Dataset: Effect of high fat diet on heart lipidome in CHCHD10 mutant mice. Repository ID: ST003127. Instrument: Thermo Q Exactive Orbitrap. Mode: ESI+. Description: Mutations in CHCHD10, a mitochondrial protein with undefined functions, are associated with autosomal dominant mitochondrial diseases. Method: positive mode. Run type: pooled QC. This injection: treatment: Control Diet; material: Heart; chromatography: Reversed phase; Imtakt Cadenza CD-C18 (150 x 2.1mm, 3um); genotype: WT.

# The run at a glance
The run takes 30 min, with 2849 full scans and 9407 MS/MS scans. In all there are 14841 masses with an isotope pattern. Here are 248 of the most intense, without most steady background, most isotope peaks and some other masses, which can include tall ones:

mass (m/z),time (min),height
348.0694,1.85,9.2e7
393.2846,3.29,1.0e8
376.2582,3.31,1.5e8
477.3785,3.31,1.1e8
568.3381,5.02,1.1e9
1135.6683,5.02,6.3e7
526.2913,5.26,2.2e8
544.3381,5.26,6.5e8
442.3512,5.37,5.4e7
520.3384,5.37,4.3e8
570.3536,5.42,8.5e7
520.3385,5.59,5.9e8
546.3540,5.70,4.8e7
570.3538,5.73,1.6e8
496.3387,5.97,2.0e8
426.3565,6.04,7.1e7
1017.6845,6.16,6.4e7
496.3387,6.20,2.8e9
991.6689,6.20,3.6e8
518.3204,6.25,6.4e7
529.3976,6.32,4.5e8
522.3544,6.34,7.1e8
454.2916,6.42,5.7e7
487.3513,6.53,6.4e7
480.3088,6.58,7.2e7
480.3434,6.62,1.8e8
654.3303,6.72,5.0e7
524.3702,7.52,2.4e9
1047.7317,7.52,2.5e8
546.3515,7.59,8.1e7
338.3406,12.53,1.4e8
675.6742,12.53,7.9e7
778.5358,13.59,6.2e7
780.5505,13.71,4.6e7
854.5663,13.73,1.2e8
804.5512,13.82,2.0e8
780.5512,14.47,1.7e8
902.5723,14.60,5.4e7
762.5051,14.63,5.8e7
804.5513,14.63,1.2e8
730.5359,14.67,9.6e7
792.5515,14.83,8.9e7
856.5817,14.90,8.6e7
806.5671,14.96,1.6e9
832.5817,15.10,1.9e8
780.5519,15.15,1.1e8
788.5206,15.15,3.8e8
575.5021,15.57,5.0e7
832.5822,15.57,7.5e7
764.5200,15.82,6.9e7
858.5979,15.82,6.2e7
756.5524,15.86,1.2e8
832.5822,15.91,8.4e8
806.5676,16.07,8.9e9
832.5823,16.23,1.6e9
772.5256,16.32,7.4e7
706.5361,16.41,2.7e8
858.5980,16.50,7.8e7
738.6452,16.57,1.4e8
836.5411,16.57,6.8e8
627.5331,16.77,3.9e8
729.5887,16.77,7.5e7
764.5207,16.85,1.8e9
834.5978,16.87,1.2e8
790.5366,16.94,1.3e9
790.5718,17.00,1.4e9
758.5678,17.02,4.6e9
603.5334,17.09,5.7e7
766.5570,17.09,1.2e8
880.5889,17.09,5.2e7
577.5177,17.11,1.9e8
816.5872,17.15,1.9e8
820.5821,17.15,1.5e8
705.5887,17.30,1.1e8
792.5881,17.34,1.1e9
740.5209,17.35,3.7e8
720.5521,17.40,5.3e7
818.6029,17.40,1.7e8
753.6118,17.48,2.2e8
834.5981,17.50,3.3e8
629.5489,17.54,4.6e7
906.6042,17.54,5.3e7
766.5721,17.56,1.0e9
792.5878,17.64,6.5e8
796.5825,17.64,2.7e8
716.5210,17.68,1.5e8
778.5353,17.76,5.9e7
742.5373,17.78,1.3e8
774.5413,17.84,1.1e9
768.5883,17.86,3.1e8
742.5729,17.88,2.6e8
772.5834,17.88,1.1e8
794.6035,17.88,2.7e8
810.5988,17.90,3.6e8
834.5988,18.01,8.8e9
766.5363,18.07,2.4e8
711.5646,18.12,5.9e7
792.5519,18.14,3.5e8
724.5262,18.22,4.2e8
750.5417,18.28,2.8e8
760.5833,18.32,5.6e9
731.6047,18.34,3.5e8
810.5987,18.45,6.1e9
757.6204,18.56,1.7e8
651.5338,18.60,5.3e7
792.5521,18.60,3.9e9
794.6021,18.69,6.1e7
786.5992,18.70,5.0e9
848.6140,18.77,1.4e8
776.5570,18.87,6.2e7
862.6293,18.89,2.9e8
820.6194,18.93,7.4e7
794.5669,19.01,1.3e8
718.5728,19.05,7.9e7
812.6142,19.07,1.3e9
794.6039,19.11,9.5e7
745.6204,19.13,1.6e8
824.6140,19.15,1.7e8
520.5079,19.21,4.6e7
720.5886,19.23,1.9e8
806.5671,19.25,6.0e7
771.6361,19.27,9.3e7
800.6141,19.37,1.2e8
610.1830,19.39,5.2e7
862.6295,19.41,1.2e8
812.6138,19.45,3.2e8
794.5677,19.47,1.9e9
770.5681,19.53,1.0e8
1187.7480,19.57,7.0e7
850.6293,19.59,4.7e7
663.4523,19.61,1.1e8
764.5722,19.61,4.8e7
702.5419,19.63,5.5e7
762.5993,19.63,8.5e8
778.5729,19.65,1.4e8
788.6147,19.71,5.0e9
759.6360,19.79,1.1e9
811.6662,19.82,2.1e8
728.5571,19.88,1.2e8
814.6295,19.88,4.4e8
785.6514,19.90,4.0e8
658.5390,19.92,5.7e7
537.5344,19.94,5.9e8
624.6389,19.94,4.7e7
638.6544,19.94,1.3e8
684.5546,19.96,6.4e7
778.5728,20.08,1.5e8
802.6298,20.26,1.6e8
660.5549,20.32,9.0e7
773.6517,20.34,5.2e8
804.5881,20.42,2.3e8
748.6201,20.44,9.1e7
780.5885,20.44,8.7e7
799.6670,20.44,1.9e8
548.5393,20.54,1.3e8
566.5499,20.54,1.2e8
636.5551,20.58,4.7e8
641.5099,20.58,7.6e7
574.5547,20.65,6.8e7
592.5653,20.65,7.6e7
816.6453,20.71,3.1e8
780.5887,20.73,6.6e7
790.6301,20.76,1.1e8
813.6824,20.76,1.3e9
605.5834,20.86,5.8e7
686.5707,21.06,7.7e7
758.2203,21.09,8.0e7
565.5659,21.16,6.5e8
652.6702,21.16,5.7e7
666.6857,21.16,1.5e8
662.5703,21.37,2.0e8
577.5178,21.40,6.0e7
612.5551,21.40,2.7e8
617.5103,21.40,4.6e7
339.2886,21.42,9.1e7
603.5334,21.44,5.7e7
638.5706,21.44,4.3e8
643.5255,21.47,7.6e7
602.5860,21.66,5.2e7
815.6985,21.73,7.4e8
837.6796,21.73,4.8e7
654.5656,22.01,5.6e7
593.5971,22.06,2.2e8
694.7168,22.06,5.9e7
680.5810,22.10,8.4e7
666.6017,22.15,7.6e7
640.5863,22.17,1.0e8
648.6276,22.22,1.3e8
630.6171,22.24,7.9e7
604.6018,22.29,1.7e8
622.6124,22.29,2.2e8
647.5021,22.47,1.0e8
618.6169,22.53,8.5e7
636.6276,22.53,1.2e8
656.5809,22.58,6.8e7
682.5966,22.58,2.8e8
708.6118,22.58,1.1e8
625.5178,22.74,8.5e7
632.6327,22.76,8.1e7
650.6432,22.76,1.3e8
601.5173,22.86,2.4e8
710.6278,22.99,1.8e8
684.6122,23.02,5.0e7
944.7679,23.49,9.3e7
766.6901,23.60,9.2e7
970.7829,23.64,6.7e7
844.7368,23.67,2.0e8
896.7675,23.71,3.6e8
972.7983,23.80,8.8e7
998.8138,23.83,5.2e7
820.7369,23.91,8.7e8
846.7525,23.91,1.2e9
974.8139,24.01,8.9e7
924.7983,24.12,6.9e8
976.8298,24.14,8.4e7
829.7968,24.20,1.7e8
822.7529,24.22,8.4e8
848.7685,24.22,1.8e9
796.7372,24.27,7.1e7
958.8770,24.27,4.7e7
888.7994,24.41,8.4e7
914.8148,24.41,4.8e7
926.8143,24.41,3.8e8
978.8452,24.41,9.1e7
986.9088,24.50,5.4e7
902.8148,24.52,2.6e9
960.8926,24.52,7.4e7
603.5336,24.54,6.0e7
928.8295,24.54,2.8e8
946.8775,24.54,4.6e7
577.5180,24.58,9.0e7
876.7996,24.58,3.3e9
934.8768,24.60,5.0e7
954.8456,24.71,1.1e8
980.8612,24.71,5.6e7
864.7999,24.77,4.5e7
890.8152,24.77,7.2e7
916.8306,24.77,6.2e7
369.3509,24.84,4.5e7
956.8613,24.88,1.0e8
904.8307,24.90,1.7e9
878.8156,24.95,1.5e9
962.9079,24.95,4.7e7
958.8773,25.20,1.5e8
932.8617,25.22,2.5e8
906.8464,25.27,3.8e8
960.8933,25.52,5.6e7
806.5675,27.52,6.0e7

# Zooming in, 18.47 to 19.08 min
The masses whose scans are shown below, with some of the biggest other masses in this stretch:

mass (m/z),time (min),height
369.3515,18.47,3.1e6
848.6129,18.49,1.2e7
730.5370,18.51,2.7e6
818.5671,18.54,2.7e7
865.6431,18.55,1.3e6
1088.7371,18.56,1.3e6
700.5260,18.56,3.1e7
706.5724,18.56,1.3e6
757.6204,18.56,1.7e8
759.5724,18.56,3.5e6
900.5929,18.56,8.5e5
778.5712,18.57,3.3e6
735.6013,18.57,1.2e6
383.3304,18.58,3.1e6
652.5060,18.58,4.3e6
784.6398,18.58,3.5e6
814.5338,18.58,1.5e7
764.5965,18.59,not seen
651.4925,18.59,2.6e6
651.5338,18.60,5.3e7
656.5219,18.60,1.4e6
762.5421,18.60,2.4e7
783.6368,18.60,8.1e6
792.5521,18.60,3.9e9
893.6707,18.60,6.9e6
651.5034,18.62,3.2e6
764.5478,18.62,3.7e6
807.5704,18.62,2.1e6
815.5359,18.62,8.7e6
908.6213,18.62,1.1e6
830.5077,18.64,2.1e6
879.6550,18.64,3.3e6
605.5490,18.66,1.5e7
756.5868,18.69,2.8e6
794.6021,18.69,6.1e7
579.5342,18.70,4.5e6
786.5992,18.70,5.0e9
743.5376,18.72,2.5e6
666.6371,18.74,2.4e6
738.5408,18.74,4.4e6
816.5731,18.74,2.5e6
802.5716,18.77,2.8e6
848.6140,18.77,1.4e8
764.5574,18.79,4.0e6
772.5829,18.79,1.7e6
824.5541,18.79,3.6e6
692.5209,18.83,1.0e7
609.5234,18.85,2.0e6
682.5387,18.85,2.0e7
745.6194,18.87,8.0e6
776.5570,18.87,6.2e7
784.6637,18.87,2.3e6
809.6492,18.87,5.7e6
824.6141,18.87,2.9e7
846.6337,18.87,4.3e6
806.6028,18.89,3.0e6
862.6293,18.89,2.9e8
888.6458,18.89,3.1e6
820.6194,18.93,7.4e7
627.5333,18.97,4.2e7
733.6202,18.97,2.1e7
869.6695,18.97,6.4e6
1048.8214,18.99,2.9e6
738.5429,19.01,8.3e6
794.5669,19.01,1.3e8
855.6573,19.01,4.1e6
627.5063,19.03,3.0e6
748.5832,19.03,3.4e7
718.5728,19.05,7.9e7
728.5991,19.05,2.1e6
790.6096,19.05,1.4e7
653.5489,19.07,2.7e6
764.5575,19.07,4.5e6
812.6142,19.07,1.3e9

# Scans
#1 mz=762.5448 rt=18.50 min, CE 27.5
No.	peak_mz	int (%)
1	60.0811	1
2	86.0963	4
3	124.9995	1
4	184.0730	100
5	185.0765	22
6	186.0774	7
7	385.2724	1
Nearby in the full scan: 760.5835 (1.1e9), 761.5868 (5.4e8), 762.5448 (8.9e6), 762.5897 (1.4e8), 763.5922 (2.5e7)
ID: Tentative composition C44H77NO7P+. The spectrum may be mixed.

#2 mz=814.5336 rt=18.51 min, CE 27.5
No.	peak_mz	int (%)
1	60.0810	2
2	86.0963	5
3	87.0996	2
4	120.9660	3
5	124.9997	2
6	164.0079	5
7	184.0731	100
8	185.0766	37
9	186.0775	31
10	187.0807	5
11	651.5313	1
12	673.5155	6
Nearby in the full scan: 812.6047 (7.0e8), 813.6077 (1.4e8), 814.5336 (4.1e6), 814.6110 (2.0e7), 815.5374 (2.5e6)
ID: Tentative composition C45H78NNaO8P+. The spectrum may be mixed.
Fragment ions: 86.0963: C5H12N+; 164.0079: C2H8NNaO4P+; 673.5155: C43H70NaO4+ (loss of C2H8NO4P)

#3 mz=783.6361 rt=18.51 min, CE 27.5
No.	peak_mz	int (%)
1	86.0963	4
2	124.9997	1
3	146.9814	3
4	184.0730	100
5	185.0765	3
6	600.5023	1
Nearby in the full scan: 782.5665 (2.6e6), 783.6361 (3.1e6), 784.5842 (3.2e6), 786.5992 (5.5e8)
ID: C45H88N2O6P+; most likely C45H87N2O6P as [M+H]+. No structure assigned.
Fragment ions: 86.0963: C5H12N+

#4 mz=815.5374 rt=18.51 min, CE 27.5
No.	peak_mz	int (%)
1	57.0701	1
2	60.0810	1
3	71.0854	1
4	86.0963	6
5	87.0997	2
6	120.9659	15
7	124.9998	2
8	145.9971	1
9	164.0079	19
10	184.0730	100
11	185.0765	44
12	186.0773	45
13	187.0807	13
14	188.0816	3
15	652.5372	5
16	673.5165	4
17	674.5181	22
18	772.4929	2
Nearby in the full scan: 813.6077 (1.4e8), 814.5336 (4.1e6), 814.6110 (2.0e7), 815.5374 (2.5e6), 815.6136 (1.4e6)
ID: Tentative composition C45H78NNaO8P+. What was isolated is the M+1 isotope of that ion.

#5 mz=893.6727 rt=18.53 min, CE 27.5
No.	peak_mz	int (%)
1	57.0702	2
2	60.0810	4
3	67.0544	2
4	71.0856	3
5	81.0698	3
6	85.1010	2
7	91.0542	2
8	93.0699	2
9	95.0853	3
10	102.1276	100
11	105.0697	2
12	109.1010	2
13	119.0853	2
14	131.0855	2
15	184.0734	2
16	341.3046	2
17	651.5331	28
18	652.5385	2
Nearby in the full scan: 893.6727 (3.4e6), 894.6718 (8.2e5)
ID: Tentative composition C51H94N2O8P+.
Fragment ions: 102.1276: C6H16N+

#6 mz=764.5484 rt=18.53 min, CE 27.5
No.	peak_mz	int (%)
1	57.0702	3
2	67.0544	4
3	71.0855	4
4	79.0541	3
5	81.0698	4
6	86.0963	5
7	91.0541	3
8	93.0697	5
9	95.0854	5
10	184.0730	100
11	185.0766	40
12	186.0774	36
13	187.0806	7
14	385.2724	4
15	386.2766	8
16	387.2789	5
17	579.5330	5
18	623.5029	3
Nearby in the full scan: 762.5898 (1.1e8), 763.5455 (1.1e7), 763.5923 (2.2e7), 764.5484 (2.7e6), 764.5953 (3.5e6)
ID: Tentative composition C44H77NO7P+. What was isolated is the M+2 isotope of that ion. The spectrum may be mixed.

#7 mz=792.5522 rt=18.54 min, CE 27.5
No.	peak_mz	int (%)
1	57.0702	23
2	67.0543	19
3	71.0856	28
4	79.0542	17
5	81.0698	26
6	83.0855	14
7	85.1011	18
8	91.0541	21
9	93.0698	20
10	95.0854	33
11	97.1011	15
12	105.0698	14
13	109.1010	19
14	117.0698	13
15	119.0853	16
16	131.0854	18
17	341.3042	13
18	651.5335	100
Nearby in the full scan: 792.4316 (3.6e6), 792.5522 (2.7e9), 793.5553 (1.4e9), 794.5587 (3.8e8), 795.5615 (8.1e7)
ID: Elutes with scan 2, and together they fit one molecule, C45H78NO8P, as [M+Na]+ there and [M+H]+ here. [M+H]+ of PE 40:6, C45H78NO8P (rule-based lipid annotation).
Fragment ions: 57.0702: C4H9+; 67.0543: C5H7+; 71.0856: C5H11+; 79.0542: C6H7+; 81.0698: C6H9+; 83.0855: C6H11+; 85.1011: C6H13+; 91.0541: C7H7+; 93.0698: C7H9+; 95.0854: C7H11+; 97.1011: C7H13+; 105.0698: C8H9+; 109.1010: C8H13+; 117.0698: C9H9+; 119.0853: C9H11+; 131.0854: C10H11+; 341.3042: C21H41O3+; 651.5335: C43H71O4+ (loss of C2H8NO4P)

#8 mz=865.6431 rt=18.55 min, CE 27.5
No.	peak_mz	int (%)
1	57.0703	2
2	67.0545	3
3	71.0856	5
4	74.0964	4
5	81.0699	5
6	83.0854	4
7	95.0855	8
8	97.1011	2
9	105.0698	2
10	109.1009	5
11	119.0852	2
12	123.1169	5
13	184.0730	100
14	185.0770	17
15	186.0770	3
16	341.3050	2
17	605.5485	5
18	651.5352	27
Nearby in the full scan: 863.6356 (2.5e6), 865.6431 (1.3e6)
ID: Tentative composition C49H90N2O8P+. This ion alone may not settle the call.
Fragment ions: 71.0856: C5H11+; 74.0964: C4H12N+; 81.0699: C6H9+; 83.0854: C6H11+; 95.0855: C7H11+; 109.1009: C8H13+; 123.1169: C9H15+; 605.5485: C39H73O4+; 651.5352: C43H71O4+

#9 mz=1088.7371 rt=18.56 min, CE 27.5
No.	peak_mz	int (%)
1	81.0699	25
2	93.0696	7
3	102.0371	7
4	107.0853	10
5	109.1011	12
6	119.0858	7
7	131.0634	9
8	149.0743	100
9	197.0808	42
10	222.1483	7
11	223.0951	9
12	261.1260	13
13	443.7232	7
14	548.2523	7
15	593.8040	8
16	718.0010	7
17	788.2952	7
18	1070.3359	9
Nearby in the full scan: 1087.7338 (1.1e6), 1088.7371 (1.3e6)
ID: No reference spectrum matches. Formula: undetermined. By mass alone: 119.0858 C9H11+, 109.1011 C8H13+, 107.0853 C8H11+, 93.0696 C7H9+, 81.0699 C6H9+.

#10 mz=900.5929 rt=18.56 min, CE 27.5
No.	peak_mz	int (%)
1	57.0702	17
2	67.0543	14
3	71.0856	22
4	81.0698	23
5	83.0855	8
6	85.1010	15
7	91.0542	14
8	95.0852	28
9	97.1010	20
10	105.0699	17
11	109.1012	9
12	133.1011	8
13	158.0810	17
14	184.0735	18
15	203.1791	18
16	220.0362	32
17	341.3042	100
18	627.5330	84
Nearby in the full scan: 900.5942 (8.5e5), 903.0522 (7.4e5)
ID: C48H87NO12P+; most likely C48H86NO12P as [M+H]+. No structure assigned.
Fragment ions: 57.0702: C4H9+; 67.0543: C5H7+; 71.0856: C5H11+; 81.0698: C6H9+; 83.0855: C6H11+; 85.1010: C6H13+; 91.0542: C7H7+; 95.0852: C7H11+; 97.1010: C7H13+; 105.0699: C8H9+; 109.1012: C8H13+; 133.1011: C10H13+; 158.0810: C7H12NO3+; 203.1791: C15H23+; 220.0362: C7H11NO5P+; 341.3042: C21H41O3+; 627.5330: C41H71O4+

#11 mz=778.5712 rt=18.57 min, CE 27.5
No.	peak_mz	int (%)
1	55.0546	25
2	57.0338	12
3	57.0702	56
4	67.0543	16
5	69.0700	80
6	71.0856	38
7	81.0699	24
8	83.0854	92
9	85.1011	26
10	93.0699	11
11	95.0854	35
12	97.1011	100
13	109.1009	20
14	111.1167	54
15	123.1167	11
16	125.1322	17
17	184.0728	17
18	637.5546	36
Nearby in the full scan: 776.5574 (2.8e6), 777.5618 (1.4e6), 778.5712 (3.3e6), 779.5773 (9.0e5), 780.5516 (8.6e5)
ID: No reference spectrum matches. Formula: undetermined. Losses from the precursor: C2H8NO4P to 637.5546. By mass alone: 125.1322 C9H17+, 123.1167 C9H15+, 111.1167 C8H15+, 109.1009 C8H13+, 97.1011 C7H13+, 95.0854 C7H11+, 93.0699 C7H9+, 85.1011 C6H13+, 83.0854 C6H11+, 81.0699 C6H9+, 71.0856 C5H11+, 69.0700 C5H9+, 67.0543 C5H7+, 57.0702 C4H9+, 57.0338 C3H5O+, 55.0546 C4H7+.

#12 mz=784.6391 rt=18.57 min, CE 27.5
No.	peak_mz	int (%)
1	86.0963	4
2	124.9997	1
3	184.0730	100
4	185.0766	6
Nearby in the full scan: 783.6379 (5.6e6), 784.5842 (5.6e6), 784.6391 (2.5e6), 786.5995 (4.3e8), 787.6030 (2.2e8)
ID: Probably SM 40:3;O2, C45H87N2O6P, as [M+H]+. What was isolated is the M+1 isotope of that ion. The spectrum may be mixed.

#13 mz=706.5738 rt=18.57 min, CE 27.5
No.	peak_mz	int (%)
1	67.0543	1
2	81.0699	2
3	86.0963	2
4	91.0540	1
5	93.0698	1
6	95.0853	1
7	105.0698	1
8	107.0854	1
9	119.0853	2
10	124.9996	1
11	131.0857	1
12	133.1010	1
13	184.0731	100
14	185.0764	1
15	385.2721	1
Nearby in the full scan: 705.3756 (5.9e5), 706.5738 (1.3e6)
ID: ether phosphatidylcholine; PC O-31:0; C39H80NO7P; [M+H]+. Only the total of carbons and double bonds is known.

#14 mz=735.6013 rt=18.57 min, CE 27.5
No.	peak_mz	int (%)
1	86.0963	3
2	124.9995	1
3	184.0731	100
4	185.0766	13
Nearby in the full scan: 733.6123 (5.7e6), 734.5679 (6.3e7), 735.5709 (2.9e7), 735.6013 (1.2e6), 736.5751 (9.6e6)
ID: Tentatively the lipid SM 35:0;O3 (C40H83N2O7P, [M+H]+). The spectrum may be mixed.

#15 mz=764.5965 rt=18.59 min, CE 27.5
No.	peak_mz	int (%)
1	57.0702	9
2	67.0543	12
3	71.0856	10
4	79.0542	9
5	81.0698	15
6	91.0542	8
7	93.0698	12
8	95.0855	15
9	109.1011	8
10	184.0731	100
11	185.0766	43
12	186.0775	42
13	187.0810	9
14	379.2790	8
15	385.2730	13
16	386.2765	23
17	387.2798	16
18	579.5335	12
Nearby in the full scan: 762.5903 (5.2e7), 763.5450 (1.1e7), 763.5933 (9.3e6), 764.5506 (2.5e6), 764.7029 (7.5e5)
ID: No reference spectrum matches. Formula: undetermined. By mass alone: 109.1011 C8H13+, 95.0855 C7H11+, 93.0698 C7H9+, 91.0542 C7H7+, 81.0698 C6H9+, 79.0542 C6H7+, 71.0856 C5H11+, 67.0543 C5H7+, 57.0702 C4H9+.

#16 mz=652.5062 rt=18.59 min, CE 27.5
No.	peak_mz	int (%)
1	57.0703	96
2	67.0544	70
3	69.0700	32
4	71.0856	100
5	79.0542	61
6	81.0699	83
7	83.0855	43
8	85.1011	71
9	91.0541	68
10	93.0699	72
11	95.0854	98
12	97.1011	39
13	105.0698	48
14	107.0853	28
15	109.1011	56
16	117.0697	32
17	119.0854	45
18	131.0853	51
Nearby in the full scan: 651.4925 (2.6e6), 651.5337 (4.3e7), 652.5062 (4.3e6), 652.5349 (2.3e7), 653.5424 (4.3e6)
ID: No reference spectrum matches. Ranked ion formulas (unconfirmed): C45H66NO2+ 0.25. By mass alone: 131.0853 C10H11+, 119.0854 C9H11+, 117.0697 C9H9+, 109.1011 C8H13+, 107.0853 C8H11+, 105.0698 C8H9+, 97.1011 C7H13+, 95.0854 C7H11+, 93.0699 C7H9+, 91.0541 C7H7+, 85.1011 C6H13+, 83.0855 C6H11+, 81.0699 C6H9+, 79.0542 C6H7+, 71.0856 C5H11+, 69.0700 C5H9+, 67.0544 C5H7+, 57.0703 C4H9+. Often a marker: 91.0541 (benzyl or tropylium); isomers are possible. The spectrum may be mixed.

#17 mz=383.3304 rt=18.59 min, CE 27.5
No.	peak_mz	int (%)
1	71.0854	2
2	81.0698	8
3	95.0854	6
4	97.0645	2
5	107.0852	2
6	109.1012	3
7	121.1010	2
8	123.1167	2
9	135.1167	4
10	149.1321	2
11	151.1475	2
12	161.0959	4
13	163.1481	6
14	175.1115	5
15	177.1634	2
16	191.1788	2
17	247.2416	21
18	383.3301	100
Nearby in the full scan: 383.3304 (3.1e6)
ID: C27H43O+; most likely C27H42O as [M+H]+. No structure assigned.
Candidates for C27H42O [M+H]+, with the chance of each: 3,5-cholestadien-7-one, CC(C)CCCC(C)C1CCC2C3C(=O)C=C4C=CCCC4(C)C3CCC12C, p=0.20; CC(C)CCCC(C)C1CCC2C3=CC=C4CC(=O)CCC4(C)C3CCC21C, p=0.18; other, p=0.62
Fragment ions: 71.0854: C5H11+; 81.0698: C6H9+; 95.0854: C7H11+; 97.0645: C6H9O+; 107.0852: C8H11+; 109.1012: C8H13+; 121.1010: C9H13+; 123.1167: C9H15+; 135.1167: C10H15+; 149.1321: C11H17+; 151.1475: C11H19+; 161.0959: C11H13O+; 163.1481: C12H19+; 175.1115: C12H15O+; 177.1634: C13H21+; 191.1788: C14H23+ (loss of C13H20O); 247.2416: C18H31+ (loss of C9H12O); 383.3301: C27H43O+ (precursor)

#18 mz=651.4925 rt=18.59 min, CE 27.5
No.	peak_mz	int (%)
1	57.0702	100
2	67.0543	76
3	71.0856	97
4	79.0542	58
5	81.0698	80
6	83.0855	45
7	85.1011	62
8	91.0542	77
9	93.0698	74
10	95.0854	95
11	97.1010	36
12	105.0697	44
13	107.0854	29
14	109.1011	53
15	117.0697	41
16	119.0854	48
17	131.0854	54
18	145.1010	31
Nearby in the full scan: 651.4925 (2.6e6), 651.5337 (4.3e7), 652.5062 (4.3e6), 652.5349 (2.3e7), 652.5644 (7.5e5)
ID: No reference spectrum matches. Formula: undetermined. By mass alone: 145.1010 C11H13+, 131.0854 C10H11+, 119.0854 C9H11+, 117.0697 C9H9+, 109.1011 C8H13+, 107.0854 C8H11+, 105.0697 C8H9+, 97.1010 C7H13+, 95.0854 C7H11+, 93.0698 C7H9+, 91.0542 C7H7+, 85.1011 C6H13+, 83.0855 C6H11+, 81.0698 C6H9+, 79.0542 C6H7+, 71.0856 C5H11+, 67.0543 C5H7+, 57.0702 C4H9+. Often a marker: 91.0542 (benzyl or tropylium); isomers are possible. The spectrum may be mixed.

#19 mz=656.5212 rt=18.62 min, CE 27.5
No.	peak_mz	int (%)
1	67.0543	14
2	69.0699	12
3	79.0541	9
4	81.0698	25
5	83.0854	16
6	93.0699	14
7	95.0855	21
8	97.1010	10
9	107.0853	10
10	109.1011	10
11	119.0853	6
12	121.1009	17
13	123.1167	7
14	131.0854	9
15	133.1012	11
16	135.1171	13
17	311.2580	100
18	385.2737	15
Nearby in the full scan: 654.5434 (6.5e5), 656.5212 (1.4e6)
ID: C41H70NO5+; most likely C41H66O5 as [M+NH4]+. No structure assigned.
Fragment ions: 67.0543: C5H7+; 69.0699: C5H9+; 79.0541: C6H7+; 81.0698: C6H9+; 83.0854: C6H11+; 93.0699: C7H9+; 95.0855: C7H11+; 97.1010: C7H13+; 107.0853: C8H11+; 109.1011: C8H13+; 119.0853: C9H11+; 121.1009: C9H13+; 123.1167: C9H15+; 131.0854: C10H11+; 133.1012: C10H13+; 135.1171: C10H15+; 311.2580: C19H35O3+; 385.2737: C25H37O3+

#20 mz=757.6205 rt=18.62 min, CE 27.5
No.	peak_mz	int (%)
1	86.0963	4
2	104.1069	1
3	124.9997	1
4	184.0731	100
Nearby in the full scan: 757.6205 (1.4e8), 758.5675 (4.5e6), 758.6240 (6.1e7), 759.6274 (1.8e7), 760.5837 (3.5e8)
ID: [M+H]+ of SM 38:2;O2, C43H85N2O6P.

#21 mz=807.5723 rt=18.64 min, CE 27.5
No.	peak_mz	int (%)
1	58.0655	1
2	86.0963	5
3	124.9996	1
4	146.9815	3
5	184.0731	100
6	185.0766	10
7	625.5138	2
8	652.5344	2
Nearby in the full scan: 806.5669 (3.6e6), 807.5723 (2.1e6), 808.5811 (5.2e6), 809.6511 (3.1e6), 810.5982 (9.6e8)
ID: Tentatively the lipid PC 38:6 (C46H80NO8P, [M+H]+). What was isolated is the M+1 isotope of that ion.

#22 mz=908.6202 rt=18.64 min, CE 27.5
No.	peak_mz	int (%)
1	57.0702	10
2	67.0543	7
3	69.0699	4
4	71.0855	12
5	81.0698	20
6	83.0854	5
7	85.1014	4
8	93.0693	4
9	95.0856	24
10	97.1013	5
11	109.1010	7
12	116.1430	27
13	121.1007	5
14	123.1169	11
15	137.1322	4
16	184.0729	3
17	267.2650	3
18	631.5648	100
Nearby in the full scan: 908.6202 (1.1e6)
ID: The ion is C47H91NO13P+.
Fragment ions: 57.0702: C4H9+; 67.0543: C5H7+; 69.0699: C5H9+; 71.0855: C5H11+; 81.0698: C6H9+; 83.0854: C6H11+; 85.1014: C6H13+; 95.0856: C7H11+; 97.1013: C7H13+; 109.1010: C8H13+; 121.1007: C9H13+; 123.1169: C9H15+; 137.1322: C10H17+; 631.5648: C41H75O4+

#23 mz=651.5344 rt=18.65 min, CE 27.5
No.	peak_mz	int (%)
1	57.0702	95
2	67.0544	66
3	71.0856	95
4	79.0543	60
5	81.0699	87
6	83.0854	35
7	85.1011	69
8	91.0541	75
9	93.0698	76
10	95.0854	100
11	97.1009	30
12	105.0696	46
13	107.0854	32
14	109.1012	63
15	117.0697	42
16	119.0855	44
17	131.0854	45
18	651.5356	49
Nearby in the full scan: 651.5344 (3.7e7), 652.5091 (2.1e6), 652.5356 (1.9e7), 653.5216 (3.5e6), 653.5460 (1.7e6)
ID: Comes out with scan 7, which has this ion among its fragments, so it may be a piece formed before the scan. Going by this scan only: Tentative composition C43H71O4+.
Fragment ions: 57.0702: C4H9+; 67.0544: C5H7+; 71.0856: C5H11+; 79.0543: C6H7+; 81.0699: C6H9+; 83.0854: C6H11+; 85.1011: C6H13+; 91.0541: C7H7+; 93.0698: C7H9+; 95.0854: C7H11+; 97.1009: C7H13+; 105.0696: C8H9+; 107.0854: C8H11+; 109.1012: C8H13+; 117.0697: C9H9+; 119.0855: C9H11+; 131.0854: C10H11+; 651.5356: C43H71O4+ (precursor)

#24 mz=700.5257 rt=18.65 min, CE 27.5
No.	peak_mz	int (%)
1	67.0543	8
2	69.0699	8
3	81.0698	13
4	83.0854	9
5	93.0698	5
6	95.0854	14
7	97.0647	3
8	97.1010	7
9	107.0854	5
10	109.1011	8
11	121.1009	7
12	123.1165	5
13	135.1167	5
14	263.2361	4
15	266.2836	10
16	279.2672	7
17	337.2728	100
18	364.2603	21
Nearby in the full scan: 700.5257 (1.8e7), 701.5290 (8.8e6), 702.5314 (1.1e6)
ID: The ion is C39H75NO7P+.
Fragment ions: 67.0543: C5H7+; 69.0699: C5H9+; 81.0698: C6H9+; 83.0854: C6H11+; 93.0698: C7H9+; 95.0854: C7H11+; 97.1010: C7H13+; 107.0854: C8H11+; 109.1011: C8H13+; 121.1009: C9H13+; 123.1165: C9H15+; 135.1167: C10H15+; 263.2361: C18H31O+; 266.2836: C18H36N+; 279.2672: C19H35O+; 337.2728: C21H37O3+; 364.2603: C18H39NO4P+

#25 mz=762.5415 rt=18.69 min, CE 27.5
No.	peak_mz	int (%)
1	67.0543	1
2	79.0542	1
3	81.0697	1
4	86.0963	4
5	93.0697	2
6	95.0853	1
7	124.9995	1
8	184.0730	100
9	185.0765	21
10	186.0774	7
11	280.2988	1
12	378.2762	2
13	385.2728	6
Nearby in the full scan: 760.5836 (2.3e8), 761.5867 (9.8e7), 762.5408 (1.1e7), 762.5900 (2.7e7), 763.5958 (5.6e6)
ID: Tentative composition C44H77NO7P+. The spectrum may be mixed.
Fragment ions: 385.2728: C25H37O3+

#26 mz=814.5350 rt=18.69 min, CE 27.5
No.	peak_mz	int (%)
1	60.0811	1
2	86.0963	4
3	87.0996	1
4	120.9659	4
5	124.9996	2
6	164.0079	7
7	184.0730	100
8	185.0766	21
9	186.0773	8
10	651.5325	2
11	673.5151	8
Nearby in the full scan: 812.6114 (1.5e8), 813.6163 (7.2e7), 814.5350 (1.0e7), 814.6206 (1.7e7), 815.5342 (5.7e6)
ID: Appears at about the same time as scan 7, and together they fit one molecule, C45H78NO8P, as [M+H]+ there and [M+Na]+ here. That would make the ion C45H78NNaO8P+.
Fragment ions: 164.0079: C2H8NNaO4P+; 673.5151: C43H70NaO4+ (loss of C2H8NO4P)

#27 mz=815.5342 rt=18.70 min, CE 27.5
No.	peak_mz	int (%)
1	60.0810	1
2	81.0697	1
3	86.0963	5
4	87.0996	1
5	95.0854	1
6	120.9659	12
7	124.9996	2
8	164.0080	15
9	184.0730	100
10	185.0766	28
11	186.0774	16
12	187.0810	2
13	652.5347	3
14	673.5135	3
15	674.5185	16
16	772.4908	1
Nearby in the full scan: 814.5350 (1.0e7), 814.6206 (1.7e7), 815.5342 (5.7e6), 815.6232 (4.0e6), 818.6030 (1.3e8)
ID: Tentative composition C45H78NNaO8P+. What was isolated is the M+1 isotope of that ion.

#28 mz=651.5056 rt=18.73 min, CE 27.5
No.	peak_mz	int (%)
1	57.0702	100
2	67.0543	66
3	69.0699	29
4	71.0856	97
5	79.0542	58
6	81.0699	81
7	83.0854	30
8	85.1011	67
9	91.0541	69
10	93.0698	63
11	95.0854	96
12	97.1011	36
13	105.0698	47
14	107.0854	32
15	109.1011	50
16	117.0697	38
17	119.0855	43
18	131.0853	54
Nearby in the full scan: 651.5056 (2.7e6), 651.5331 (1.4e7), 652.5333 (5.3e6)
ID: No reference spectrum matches. Formula: undetermined. By mass alone: 131.0853 C10H11+, 119.0855 C9H11+, 117.0697 C9H9+, 109.1011 C8H13+, 107.0854 C8H11+, 105.0698 C8H9+, 97.1011 C7H13+, 95.0854 C7H11+, 93.0698 C7H9+, 91.0541 C7H7+, 85.1011 C6H13+, 83.0854 C6H11+, 81.0699 C6H9+, 79.0542 C6H7+, 71.0856 C5H11+, 69.0699 C5H9+, 67.0543 C5H7+, 57.0702 C4H9+. Often a marker: 91.0541 (benzyl or tropylium); isomers are possible. The spectrum may be mixed.

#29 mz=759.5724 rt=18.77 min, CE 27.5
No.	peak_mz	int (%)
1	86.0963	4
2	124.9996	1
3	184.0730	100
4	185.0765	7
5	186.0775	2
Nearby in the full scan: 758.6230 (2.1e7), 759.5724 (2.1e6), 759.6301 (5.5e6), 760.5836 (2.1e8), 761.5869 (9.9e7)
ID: Probably PC 34:2, C42H80NO8P, as [M+H]+. What was isolated is the M+1 isotope of that ion. The spectrum may be mixed.

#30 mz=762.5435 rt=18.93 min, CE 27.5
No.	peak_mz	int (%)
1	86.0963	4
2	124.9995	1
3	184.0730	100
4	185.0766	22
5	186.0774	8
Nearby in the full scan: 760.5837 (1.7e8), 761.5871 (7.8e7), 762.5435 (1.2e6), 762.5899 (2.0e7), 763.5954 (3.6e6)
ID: Tentative composition C44H77NO7P+. Likely class: Glycerophospholipids. The spectrum may be mixed.

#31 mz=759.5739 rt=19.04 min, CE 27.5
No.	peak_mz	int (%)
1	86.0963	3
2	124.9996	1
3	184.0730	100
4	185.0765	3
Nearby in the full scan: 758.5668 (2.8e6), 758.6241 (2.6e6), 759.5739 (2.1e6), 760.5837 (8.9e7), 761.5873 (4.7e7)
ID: Probably PC 34:2, C42H80NO8P, as [M+H]+. What was isolated is the M+1 isotope of that ion.

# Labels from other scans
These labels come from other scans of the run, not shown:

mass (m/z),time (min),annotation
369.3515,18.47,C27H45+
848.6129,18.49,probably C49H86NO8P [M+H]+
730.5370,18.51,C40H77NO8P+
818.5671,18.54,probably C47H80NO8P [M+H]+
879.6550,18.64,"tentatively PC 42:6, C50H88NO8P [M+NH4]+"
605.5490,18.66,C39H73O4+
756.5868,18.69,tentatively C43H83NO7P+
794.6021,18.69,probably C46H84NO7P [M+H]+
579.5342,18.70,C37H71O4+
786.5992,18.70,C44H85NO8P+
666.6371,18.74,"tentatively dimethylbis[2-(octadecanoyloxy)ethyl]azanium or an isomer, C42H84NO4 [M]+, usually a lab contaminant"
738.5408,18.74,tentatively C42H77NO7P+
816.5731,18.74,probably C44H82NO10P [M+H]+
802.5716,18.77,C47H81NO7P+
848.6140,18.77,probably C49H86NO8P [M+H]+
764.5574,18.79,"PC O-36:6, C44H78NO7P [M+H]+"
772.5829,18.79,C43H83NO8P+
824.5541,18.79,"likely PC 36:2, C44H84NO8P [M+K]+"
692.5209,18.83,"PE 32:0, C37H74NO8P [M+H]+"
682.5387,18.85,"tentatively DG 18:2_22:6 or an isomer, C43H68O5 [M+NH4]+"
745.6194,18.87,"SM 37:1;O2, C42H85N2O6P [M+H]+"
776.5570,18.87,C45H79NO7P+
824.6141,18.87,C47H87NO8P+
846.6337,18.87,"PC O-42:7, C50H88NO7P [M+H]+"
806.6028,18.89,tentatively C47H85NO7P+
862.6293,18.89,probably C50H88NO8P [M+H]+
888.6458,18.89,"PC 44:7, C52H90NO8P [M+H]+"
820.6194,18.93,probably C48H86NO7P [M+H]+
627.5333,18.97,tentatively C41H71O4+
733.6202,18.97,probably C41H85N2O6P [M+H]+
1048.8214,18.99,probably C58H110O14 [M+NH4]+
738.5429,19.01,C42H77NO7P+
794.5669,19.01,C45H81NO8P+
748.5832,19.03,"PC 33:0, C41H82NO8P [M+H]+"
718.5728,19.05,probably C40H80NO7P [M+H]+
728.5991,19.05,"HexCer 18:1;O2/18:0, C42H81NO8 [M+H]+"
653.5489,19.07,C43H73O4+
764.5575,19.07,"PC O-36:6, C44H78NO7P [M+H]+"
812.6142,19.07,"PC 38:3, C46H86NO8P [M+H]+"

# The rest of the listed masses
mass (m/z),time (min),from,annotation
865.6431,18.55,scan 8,tentatively C49H90N2O8P+
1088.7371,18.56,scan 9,unknown
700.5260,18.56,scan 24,C39H75NO7P+
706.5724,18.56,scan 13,"PC O-31:0, C39H80NO7P [M+H]+"
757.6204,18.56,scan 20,"SM 38:2;O2, C43H85N2O6P [M+H]+"
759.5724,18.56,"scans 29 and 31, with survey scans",probably an isotope peak of 758.5682
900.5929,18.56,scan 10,probably C48H86NO12P [M+H]+
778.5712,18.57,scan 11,unknown
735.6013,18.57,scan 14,"tentatively SM 35:0;O3, C40H83N2O7P [M+H]+ (the spectrum may be mixed)"
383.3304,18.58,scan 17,probably C27H42O [M+H]+
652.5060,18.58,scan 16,unknown
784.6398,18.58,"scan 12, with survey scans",probably an isotope peak of 783.6368
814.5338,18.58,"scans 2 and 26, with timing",probably [M+Na]+ of the molecule that gives 792.5521 (PE 40:6)
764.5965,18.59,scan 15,unknown
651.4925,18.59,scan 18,unknown
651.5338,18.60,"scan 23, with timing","C43H71O4+, probably an in-source fragment of the molecule that gives 792.5521 (PE 40:6)"
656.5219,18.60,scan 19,probably C41H66O5 [M+NH4]+
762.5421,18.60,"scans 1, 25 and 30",tentatively C44H77NO7P+ (the spectrum may be mixed)
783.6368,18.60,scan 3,probably C45H87N2O6P [M+H]+
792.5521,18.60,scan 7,"PE 40:6, C45H78NO8P [M+H]+"
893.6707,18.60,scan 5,tentatively C51H94N2O8P+
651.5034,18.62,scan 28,unknown
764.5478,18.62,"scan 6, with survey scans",probably an isotope peak of 762.5421
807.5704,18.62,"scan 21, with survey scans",probably an isotope peak of 806.5676
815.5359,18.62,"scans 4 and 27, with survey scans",probably an isotope peak of 814.5338
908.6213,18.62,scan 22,C47H91NO13P+
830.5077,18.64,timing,probably [M+K]+ of the molecule that gives 792.5521 (PE 40:6)
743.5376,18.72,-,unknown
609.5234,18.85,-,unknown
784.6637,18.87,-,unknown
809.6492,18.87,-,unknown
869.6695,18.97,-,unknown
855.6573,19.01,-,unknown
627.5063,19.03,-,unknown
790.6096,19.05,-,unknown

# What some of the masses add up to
- At 18.60 min, 4 masses probably come from one molecule, PE 40:6 (C45H78NO8P): 792.5521 [M+H]+, 814.5338 [M+Na]+, 830.5077 [M+K]+ and 651.5338 fragment.